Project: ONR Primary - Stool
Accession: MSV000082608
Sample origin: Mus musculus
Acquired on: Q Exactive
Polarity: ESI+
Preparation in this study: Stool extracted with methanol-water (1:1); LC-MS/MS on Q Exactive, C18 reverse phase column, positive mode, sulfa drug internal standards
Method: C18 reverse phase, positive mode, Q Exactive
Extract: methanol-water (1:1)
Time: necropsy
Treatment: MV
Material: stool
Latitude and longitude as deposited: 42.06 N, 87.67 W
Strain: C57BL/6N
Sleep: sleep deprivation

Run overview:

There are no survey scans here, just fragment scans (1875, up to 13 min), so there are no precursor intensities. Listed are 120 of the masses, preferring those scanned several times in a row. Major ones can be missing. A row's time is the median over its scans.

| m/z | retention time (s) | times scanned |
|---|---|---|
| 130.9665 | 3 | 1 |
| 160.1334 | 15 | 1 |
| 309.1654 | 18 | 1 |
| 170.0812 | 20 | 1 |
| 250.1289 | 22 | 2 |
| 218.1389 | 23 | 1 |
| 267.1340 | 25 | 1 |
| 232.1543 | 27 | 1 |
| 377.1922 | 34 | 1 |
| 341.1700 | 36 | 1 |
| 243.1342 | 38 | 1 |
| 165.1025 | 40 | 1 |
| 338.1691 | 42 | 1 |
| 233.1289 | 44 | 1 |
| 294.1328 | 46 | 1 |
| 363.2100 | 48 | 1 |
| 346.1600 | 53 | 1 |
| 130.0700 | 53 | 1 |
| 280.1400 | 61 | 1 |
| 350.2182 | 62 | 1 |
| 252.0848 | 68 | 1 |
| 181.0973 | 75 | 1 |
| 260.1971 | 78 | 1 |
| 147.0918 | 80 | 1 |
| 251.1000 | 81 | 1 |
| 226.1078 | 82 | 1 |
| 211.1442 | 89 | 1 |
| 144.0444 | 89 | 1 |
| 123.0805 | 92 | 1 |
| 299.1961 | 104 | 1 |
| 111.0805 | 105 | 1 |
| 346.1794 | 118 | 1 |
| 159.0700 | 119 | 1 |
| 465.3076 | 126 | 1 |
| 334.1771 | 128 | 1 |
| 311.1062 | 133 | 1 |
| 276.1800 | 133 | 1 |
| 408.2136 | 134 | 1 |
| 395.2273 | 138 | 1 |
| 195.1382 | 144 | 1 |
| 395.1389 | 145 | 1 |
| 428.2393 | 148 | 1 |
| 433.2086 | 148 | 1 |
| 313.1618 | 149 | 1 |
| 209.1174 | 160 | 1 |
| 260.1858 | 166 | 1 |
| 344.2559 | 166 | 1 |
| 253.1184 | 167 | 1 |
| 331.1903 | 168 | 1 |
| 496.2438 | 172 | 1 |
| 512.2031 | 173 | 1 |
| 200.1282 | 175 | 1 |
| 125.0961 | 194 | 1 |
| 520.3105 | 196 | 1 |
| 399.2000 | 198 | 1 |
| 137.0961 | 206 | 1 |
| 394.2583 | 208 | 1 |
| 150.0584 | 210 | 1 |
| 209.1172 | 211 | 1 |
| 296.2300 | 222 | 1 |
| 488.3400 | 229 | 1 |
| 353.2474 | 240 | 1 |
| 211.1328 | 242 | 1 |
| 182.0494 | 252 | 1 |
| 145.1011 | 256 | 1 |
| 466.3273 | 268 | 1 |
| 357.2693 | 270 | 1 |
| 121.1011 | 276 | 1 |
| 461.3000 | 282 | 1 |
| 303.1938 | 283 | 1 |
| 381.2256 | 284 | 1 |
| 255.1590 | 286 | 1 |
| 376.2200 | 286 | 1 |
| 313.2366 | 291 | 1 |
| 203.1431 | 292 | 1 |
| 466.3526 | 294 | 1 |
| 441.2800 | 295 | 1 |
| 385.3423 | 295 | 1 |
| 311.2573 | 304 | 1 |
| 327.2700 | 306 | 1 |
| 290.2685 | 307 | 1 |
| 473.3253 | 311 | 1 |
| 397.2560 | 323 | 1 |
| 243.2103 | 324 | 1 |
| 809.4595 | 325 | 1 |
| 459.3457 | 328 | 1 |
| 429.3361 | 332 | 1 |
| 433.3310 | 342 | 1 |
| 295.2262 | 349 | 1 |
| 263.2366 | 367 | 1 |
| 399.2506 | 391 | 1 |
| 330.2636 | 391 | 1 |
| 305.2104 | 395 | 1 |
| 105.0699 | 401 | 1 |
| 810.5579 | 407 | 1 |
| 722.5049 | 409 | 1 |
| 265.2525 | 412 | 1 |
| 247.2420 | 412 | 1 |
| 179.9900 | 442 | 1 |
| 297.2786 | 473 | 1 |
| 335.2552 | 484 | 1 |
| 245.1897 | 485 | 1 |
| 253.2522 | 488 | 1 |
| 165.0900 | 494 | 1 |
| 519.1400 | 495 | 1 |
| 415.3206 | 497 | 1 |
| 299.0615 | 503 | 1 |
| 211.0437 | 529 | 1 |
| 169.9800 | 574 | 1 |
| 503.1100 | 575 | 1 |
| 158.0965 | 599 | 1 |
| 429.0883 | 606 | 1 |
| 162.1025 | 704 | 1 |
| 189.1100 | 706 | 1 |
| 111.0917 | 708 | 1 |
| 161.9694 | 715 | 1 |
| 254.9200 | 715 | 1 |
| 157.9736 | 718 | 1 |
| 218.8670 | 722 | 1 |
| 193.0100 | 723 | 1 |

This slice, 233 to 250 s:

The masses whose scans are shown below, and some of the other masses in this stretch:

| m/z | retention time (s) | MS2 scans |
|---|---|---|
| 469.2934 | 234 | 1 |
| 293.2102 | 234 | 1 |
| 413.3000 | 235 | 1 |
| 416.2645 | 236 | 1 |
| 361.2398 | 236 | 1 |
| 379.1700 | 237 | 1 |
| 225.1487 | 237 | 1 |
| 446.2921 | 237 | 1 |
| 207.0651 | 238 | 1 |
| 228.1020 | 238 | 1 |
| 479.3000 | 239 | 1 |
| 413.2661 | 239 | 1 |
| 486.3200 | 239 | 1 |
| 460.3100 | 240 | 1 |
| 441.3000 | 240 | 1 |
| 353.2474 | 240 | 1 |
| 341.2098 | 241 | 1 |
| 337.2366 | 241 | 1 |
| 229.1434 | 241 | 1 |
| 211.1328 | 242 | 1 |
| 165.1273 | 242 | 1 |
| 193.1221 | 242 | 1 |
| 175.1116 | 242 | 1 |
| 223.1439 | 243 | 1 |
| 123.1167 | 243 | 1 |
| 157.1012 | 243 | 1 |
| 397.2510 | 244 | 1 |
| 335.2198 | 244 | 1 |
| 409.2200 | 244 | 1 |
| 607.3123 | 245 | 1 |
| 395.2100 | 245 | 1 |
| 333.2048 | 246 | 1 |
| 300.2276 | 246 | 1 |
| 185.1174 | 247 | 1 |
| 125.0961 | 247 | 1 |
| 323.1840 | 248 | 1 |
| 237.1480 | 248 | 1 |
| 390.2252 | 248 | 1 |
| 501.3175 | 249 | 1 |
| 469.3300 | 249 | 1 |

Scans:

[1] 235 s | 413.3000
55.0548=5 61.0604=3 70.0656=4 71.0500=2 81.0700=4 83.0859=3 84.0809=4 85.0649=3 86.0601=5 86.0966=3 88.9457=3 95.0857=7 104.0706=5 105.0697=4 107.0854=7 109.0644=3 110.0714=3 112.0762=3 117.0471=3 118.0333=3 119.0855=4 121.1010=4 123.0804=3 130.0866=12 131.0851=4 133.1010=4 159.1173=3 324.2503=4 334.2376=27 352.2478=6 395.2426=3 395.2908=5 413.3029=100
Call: Tentative composition C22H41N2O5+.
Annotated peaks: 55.0548 = C4H7+; 70.0656 = C4H8N+; 71.0500 = C4H7O+; 81.0700 = C6H9+; 83.0859 = C6H11+; 84.0809 = C5H10N+; 85.0649 = C5H9O+; 86.0601 = C4H8NO+; 86.0966 = C5H12N+; 95.0857 = C7H11+; 104.0706 = C4H10NO2+; 105.0697 = C8H9+; 107.0854 = C8H11+; 109.0644 = C7H9O+; 112.0762 = C6H10NO+; 119.0855 = C9H11+; 121.1010 = C9H13+; 123.0804 = C8H11O+; 130.0866 = C6H12NO2+; 131.0851 = C10H11+; 133.1010 = C10H13+; 159.1173 = C12H15+; 334.2376 = C20H32NO3+; 352.2478 = C20H34NO4+ loss of C2H7NO; 395.2908 = C22H39N2O4+ loss of H2O; 413.3029 = precursor

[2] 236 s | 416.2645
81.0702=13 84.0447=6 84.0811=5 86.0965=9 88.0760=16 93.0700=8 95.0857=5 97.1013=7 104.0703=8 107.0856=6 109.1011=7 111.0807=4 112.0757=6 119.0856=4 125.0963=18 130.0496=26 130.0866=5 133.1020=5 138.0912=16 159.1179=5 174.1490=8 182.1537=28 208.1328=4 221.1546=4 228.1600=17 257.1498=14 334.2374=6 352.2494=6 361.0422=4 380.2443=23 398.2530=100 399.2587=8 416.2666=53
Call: Tentative composition C21H38NO7+.
Annotated peaks: 81.0702 = C6H9+; 84.0447 = C4H6NO+; 84.0811 = C5H10N+; 86.0965 = C5H12N+; 88.0760 = C4H10NO+; 93.0700 = C7H9+; 95.0857 = C7H11+; 97.1013 = C7H13+; 104.0703 = C4H10NO2+; 107.0856 = C8H11+; 109.1011 = C8H13+; 111.0807 = C7H11O+; 112.0757 = C6H10NO+; 119.0856 = C9H11+; 125.0963 = C8H13O+; 130.0496 = C5H8NO3+; 130.0866 = C6H12NO2+; 133.1020 = C10H13+; 138.0912 = C8H12NO+; 159.1179 = C12H15+; 174.1490 = C9H20NO2+; 182.1537 = C11H20NO+; 208.1328 = C12H18NO2+; 221.1546 = C14H21O2+ loss of C7H17NO5; 228.1600 = C12H22NO3+ loss of C9H16O4; 334.2374 = C20H32NO3+; 352.2494 = C20H34NO4+ loss of CH2O2 + H2O; 380.2443 = C21H34NO5+ loss of 2 H2O; 398.2530 = C21H36NO6+ loss of H2O; 416.2666 = precursor

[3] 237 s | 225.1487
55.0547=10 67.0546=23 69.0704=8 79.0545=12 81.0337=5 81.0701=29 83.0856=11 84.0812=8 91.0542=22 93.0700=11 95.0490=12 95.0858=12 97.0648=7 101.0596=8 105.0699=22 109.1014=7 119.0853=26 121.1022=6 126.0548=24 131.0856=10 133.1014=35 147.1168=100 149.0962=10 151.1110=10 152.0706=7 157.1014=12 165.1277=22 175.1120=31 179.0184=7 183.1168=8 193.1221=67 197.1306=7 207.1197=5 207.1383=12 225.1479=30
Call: Ion C13H21O3+, likely [M+H]+ of C13H20O3; structure open.
Chance of each structure for C13H20O3 [M+H]+: Methyl jasmonate, CCC=CCC1C(=O)CCC1CC(=O)OC: 0.07; methyl 7-(5-oxocyclopenten-1-yl)heptanoate, COC(=O)CCCCCCC1=CCCC1=O: 0.07; something else: 0.86
Annotated peaks: 55.0547 = C4H7+ loss of C9H14O3; 67.0546 = C5H7+ loss of C8H14O3; 69.0704 = C5H9+ loss of C8H12O3; 79.0545 = C6H7+ loss of C7H14O3; 81.0337 = C5H5O+ loss of C8H16O2; 81.0701 = C6H9+ loss of C7H12O3; 83.0856 = C6H11+ loss of C7H10O3; 91.0542 = C7H7+ loss of C6H14O3; 93.0700 = C7H9+ loss of C6H12O3; 95.0490 = C6H7O+ loss of C7H14O2; 95.0858 = C7H11+ loss of C6H10O3; 97.0648 = C6H9O+ loss of C7H12O2; 101.0596 = C5H9O2+ loss of C8H12O; 105.0699 = C8H9+ loss of C5H12O3; 109.1014 = C8H13+ loss of C5H8O3; 119.0853 = C9H11+ loss of C4H10O3; 121.1022 = C9H13+ loss of C4H8O3; 131.0856 = C10H11+; 133.1014 = C10H13+ loss of C3H8O3; 147.1168 = C11H15+ loss of C2H6O3; 149.0962 = C10H13O+ loss of C3H8O2; 151.1110 = C10H15O+ loss of C3H6O2; 157.1014 = C12H13+; 165.1277 = C11H17O+ loss of C2H4O2; 175.1120 = C12H15O+; 193.1221 = C12H17O2+ loss of CH4O; 207.1383 = C13H19O2+ loss of H2O; 225.1479 = precursor

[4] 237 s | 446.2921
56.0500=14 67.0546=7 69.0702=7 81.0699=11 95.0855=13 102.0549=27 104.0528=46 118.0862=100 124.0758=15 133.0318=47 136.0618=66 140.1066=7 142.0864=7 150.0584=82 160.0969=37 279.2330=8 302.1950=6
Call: Ion C23H44NO5S+, likely [M+H]+ of C23H43NO5S; structure open. Likely class: Carboxylic acids and derivatives.
Annotated peaks: 56.0500 = C3H6N+; 67.0546 = C5H7+; 69.0702 = C5H9+; 81.0699 = C6H9+; 95.0855 = C7H11+; 102.0549 = C4H8NO2+; 104.0528 = C4H10NS+; 118.0862 = C5H12NO2+; 124.0758 = C7H10NO+; 133.0318 = C5H9O2S+; 140.1066 = C8H14NO+; 142.0864 = C7H12NO2+; 150.0584 = C5H12NO2S+; 160.0969 = C7H14NO3+; 279.2330 = C18H31O2+ loss of C5H13NO3S; 302.1950 = C15H28NO5+ loss of C8H16S

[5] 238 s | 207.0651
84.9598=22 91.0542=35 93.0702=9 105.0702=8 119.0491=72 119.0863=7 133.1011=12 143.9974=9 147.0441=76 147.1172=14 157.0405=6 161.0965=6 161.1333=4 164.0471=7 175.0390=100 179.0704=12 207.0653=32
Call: The ion is C11H11O4+. Likely class: Cinnamic acids and derivatives.
Annotated peaks: 91.0542 = C7H7+ loss of C4H4O4; 93.0702 = C7H9+ loss of C4H2O4; 105.0702 = C8H9+ loss of C3H2O4; 119.0491 = C8H7O+ loss of C3H4O3; 119.0863 = C9H11+ loss of C2O4; 147.0441 = C9H7O2+ loss of C2H4O2; 175.0390 = C10H7O3+ loss of CH4O; 179.0704 = C10H11O3+ loss of CO; 207.0653 = precursor

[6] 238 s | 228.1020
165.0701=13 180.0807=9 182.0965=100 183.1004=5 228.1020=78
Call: The ion is C14H14NO2+.
Annotated peaks: 165.0701 = C13H9+ loss of CH5NO2; 180.0807 = C13H10N+ loss of CH4O2; 182.0965 = C13H12N+ loss of CH2O2; 228.1020 = precursor

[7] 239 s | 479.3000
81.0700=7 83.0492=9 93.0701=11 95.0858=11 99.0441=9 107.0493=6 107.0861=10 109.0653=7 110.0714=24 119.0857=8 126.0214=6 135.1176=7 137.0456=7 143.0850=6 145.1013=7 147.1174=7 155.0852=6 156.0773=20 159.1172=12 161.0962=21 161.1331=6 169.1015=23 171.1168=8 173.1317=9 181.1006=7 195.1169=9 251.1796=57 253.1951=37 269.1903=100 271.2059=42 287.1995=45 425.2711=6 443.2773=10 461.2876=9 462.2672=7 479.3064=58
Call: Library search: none. No confident formula. Low-mass fragments fit 171.1168 C13H15+, 169.1015 C13H13+, 161.1331 C12H17+, 159.1172 C12H15+, 155.0852 C12H11+, 147.1174 C11H15+, 145.1013 C11H13+, 143.0850 C11H11+, 135.1176 C10H15+, 119.0857 C9H11+, 110.0714 C5H8N3+, 109.0653 C7H9O+, 107.0861 C8H11+, 107.0493 C7H7O+, 99.0441 C5H7O2+, 95.0858 C7H11+, 93.0701 C7H9+, 83.0492 C5H7O+, 81.0700 C6H9+.

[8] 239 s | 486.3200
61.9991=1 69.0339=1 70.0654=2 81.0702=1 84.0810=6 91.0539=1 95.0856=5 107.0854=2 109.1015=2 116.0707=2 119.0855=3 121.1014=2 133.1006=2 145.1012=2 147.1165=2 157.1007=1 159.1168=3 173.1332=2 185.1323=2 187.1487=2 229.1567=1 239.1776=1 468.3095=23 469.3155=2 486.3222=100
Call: Tentative composition C29H44NO5+.
Chance of each structure for C29H43NO5 [M+H]+: CC12CCC3C(CCC4(O)CC(O)CCC34C=NC3CCCCC3)C1(O)CCC2C1=CC(=O)OC1: 0.29; CC1CC(=O)C2CC(O)C3C(C)(CC45OC(=O)CC3(C)C4(C)CCC34CC(C)CC(CN35)O4)C2C1: 0.09; something else: 0.62
Annotated peaks: 69.0339 = C4H5O+; 70.0654 = C4H8N+; 81.0702 = C6H9+; 84.0810 = C5H10N+; 91.0539 = C7H7+; 95.0856 = C7H11+; 107.0854 = C8H11+; 109.1015 = C8H13+; 116.0707 = C5H10NO2+; 119.0855 = C9H11+; 121.1014 = C9H13+; 133.1006 = C10H13+; 145.1012 = C11H13+; 147.1165 = C11H15+; 157.1007 = C12H13+; 159.1168 = C12H15+; 173.1332 = C13H17+; 185.1323 = C14H17+; 187.1487 = C14H19+; 468.3095 = C29H42NO4+ loss of H2O; 486.3222 = precursor

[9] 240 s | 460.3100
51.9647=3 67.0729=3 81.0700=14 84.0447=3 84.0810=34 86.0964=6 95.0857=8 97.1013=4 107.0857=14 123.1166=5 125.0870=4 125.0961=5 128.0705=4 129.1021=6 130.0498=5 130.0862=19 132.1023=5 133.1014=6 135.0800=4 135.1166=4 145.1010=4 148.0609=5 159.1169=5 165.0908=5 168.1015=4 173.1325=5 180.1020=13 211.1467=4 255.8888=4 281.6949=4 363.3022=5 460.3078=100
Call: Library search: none. No confident formula. Low-mass fragments fit 173.1325 C13H17+, 159.1169 C12H15+, 145.1010 C11H13+, 135.1166 C10H15+, 133.1014 C10H13+, 132.1023 C6H14NO2+, 130.0862 C6H12NO2+, 130.0498 C5H8NO3+, 129.1021 C6H13N2O+, 128.0705 C6H10NO2+, 125.0961 C8H13O+, 123.1166 C9H15+, 107.0857 C8H11+, 97.1013 C7H13+, 95.0857 C7H11+, 86.0964 C5H12N+, 84.0810 C5H10N+, 84.0447 C4H6NO+, 81.0700 C6H9+.

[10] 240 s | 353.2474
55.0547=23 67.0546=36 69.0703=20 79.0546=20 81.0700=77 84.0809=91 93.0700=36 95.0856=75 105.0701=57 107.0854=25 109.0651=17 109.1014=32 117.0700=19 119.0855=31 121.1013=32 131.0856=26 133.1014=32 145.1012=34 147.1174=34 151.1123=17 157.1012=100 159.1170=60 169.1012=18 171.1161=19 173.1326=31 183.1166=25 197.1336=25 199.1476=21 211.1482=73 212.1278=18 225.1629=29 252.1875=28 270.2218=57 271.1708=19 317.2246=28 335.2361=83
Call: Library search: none. No confident formula. Precursor loses H2O to 335.2361. Low-mass fragments fit 173.1326 C13H17+, 171.1161 C13H15+, 169.1012 C13H13+, 159.1170 C12H15+, 157.1012 C12H13+, 151.1123 C10H15O+, 147.1174 C11H15+, 145.1012 C11H13+, 133.1014 C10H13+, 131.0856 C10H11+, 121.1013 C9H13+, 119.0855 C9H11+, 117.0700 C9H9+, 109.1014 C8H13+, 109.0651 C7H9O+, 107.0854 C8H11+, 105.0701 C8H9+, 95.0856 C7H11+, 93.0700 C7H9+, 84.0809 C5H10N+, 81.0700 C6H9+, 79.0546 C6H7+, 69.0703 C5H9+, 67.0546 C5H7+, 55.0547 C4H7+.

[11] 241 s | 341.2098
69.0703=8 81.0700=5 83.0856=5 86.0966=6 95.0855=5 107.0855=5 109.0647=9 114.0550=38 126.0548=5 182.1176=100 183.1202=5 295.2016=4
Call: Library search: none. No confident formula. Low-mass fragments fit 114.0550 C5H8NO2+, 109.0647 C7H9O+, 95.0855 C7H11+, 86.0966 C5H12N+, 83.0856 C6H11+, 81.0700 C6H9+, 69.0703 C5H9+.

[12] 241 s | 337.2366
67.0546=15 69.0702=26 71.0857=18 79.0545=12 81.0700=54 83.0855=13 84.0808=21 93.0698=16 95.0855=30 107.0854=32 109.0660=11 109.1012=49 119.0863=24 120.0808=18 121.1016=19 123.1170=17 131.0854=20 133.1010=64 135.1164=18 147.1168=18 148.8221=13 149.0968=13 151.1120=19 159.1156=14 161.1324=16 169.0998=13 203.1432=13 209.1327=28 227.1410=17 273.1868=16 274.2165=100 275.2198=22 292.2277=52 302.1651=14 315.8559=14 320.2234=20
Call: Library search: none. No confident formula. Low-mass fragments fit 161.1324 C12H17+, 151.1120 C10H15O+, 149.0968 C10H13O+, 147.1168 C11H15+, 135.1164 C10H15+, 133.1010 C10H13+, 131.0854 C10H11+, 123.1170 C9H15+, 121.1016 C9H13+, 120.0808 C8H10N+, 109.1012 C8H13+, 107.0854 C8H11+, 95.0855 C7H11+, 93.0698 C7H9+, 84.0808 C5H10N+, 83.0855 C6H11+, 81.0700 C6H9+, 79.0545 C6H7+, 71.0857 C5H11+, 69.0702 C5H9+, 67.0546 C5H7+.

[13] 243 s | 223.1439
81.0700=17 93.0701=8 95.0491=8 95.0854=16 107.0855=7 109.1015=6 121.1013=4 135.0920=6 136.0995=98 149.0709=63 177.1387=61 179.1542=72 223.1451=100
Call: The ion is C12H19N2O2+.
Annotated peaks: 81.0700 = C6H9+ loss of C6H10N2O2; 93.0701 = C7H9+ loss of C5H10N2O2; 95.0491 = C6H7O+ loss of C6H12N2O; 95.0854 = C7H11+ loss of C5H8N2O2; 107.0855 = C8H11+ loss of C4H8N2O2; 109.1015 = C8H13+ loss of C4H6N2O2; 121.1013 = C9H13+ loss of C3H6N2O2; 135.0920 = C8H11N2+ loss of C4H8O2; 136.0995 = C8H12N2+•; 149.0709 = C8H9N2O+ loss of C4H10O; 177.1387 = C11H17N2+ loss of CH2O2; 179.1542 = C11H19N2+ loss of CO2; 223.1451 = precursor

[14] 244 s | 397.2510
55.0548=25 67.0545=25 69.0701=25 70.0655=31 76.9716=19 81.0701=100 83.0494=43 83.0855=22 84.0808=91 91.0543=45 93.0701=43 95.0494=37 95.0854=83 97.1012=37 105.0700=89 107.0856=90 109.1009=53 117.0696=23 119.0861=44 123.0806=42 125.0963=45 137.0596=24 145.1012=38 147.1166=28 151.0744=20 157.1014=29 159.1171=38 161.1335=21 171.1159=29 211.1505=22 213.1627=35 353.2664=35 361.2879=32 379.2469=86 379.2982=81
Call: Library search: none. Tentative formulas, best first: C21H37N2O3S+, score 0.32. Low-mass fragments fit 159.1171 C12H15+, 157.1014 C12H13+, 147.1166 C11H15+, 145.1012 C11H13+, 125.0963 C8H13O+, 123.0806 C8H11O+, 119.0861 C9H11+, 117.0696 C9H9+, 109.1009 C8H13+, 107.0856 C8H11+, 105.0700 C8H9+, 97.1012 C7H13+, 95.0854 C7H11+, 95.0494 C6H7O+, 93.0701 C7H9+, 91.0543 C7H7+, 84.0808 C5H10N+, 83.0855 C6H11+, 83.0494 C5H7O+, 81.0701 C6H9+, 70.0655 C4H8N+, 69.0701 C5H9+, 67.0545 C5H7+, 55.0548 C4H7+.

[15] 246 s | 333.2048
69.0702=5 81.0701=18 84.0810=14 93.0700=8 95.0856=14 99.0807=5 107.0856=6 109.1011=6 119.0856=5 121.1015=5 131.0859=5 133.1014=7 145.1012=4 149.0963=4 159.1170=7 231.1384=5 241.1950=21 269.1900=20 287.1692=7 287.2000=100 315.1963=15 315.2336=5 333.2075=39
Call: Formula only (level 4): ion C20H29O4+; adduct uncertain.
Annotated peaks: 69.0702 = C5H9+; 81.0701 = C6H9+; 93.0700 = C7H9+; 95.0856 = C7H11+; 99.0807 = C6H11O+; 107.0856 = C8H11+; 109.1011 = C8H13+; 119.0856 = C9H11+; 121.1015 = C9H13+; 131.0859 = C10H11+; 133.1014 = C10H13+; 145.1012 = C11H13+ loss of C9H16O4; 149.0963 = C10H13O+ loss of C10H16O3; 159.1170 = C12H15+ loss of C8H14O4; 231.1384 = C15H19O2+ loss of C5H10O2; 241.1950 = C18H25+ loss of C2H4O4; 269.1900 = C19H25O+ loss of CH2O2 + H2O; 287.2000 = C19H27O2+ loss of CH2O2; 315.1963 = C20H27O3+ loss of H2O; 333.2075 = precursor

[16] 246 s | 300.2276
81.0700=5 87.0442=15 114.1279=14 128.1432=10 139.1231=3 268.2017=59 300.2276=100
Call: Best formula C15H29N3O3 as [M+H]+; not identified further.
Annotated peaks: 81.0700 = C6H9+; 87.0442 = C4H7O2+; 114.1279 = C7H16N+ loss of C8H14N2O3; 128.1432 = C8H18N+ loss of C7H12N2O3; 139.1231 = C8H15N2+ loss of C7H15NO3; 268.2017 = C14H26N3O2+ loss of CH4O; 300.2276 = precursor

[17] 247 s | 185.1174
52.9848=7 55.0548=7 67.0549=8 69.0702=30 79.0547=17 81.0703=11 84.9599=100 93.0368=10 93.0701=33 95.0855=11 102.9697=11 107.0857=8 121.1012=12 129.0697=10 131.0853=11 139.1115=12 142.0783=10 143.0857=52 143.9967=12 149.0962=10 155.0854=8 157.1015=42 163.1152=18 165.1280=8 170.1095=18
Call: The ion is C10H17O3+. This scan alone may not settle the call.

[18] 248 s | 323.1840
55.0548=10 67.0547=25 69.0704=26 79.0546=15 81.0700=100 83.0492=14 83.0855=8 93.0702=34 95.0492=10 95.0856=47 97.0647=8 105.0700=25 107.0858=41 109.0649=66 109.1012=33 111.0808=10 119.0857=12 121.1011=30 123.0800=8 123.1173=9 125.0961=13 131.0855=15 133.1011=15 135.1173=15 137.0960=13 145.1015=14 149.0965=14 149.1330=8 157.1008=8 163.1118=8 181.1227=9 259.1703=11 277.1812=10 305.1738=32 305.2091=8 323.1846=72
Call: The ion is C18H27O5+.
Annotated peaks: 55.0548 = C4H7+; 67.0547 = C5H7+; 69.0704 = C5H9+; 79.0546 = C6H7+; 81.0700 = C6H9+; 83.0492 = C5H7O+; 83.0855 = C6H11+; 93.0702 = C7H9+; 95.0492 = C6H7O+; 95.0856 = C7H11+; 97.0647 = C6H9O+; 105.0700 = C8H9+; 107.0858 = C8H11+; 109.0649 = C7H9O+; 109.1012 = C8H13+; 111.0808 = C7H11O+; 119.0857 = C9H11+; 121.1011 = C9H13+; 123.0800 = C8H11O+; 123.1173 = C9H15+; 125.0961 = C8H13O+ loss of C10H14O4; 131.0855 = C10H11+ loss of C8H16O5; 133.1011 = C10H13+ loss of C8H14O5; 135.1173 = C10H15+ loss of C8H12O5; 137.0960 = C9H13O+ loss of C9H14O4; 145.1015 = C11H13+ loss of C7H14O5; 149.0965 = C10H13O+ loss of C8H14O4; 149.1330 = C11H17+ loss of C7H10O5; 157.1008 = C12H13+ loss of C6H14O5; 163.1118 = C11H15O+ loss of C7H12O4; 181.1227 = C11H17O2+ loss of C7H10O3; 259.1703 = C17H23O2+ loss of CH2O2 + H2O; 305.1738 = C18H25O4+ loss of H2O; 323.1846 = precursor

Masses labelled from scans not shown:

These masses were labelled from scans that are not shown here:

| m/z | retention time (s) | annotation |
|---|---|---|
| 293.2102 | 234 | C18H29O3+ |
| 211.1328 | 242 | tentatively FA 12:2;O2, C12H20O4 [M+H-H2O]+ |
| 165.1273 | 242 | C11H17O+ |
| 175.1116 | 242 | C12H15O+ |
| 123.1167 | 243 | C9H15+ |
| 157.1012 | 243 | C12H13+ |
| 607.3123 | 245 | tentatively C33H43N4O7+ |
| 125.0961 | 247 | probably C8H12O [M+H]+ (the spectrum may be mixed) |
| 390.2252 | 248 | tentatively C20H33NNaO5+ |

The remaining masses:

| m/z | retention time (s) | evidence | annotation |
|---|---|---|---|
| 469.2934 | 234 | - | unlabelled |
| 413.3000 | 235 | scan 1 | tentatively C22H41N2O5+ |
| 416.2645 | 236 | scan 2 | tentatively C21H38NO7+ |
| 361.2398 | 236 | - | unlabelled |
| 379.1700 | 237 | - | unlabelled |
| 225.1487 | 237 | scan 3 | probably C13H20O3 [M+H]+ |
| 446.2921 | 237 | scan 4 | probably C23H43NO5S [M+H]+ |
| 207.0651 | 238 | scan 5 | C11H11O4+ |
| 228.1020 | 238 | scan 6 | C14H14NO2+ |
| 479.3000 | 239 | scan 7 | unlabelled |
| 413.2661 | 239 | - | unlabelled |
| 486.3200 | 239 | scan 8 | tentatively C29H44NO5+ |
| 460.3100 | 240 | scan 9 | unlabelled |
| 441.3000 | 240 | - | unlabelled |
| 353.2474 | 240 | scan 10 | unlabelled |
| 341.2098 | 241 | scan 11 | unlabelled |
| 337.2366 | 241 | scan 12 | unlabelled |
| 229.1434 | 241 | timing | probably [M+H]+ of the molecule that gives 211.1328 (tentatively FA 12:2;O2) |
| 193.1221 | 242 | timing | probably [M+H-2H2O]+ of the molecule that gives 211.1328 (tentatively FA 12:2;O2) |
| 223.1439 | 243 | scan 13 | C12H19N2O2+ |
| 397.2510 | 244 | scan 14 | unlabelled |
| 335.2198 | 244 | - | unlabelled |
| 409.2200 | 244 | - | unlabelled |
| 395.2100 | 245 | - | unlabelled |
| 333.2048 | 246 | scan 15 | C20H29O4+ |
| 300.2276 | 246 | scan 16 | probably C15H29N3O3 [M+H]+ |
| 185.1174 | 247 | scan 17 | probably C10H17O3+ |
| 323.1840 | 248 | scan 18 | C18H27O5+ |
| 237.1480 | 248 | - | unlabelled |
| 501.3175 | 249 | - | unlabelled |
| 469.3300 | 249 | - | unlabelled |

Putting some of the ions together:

- At 242 s, 3 masses probably come from one molecule, tentatively FA 12:2;O2 (C12H20O4): 211.1328 [M+H-H2O]+, 229.1434 [M+H]+ and 193.1221 [M+H-2H2O]+.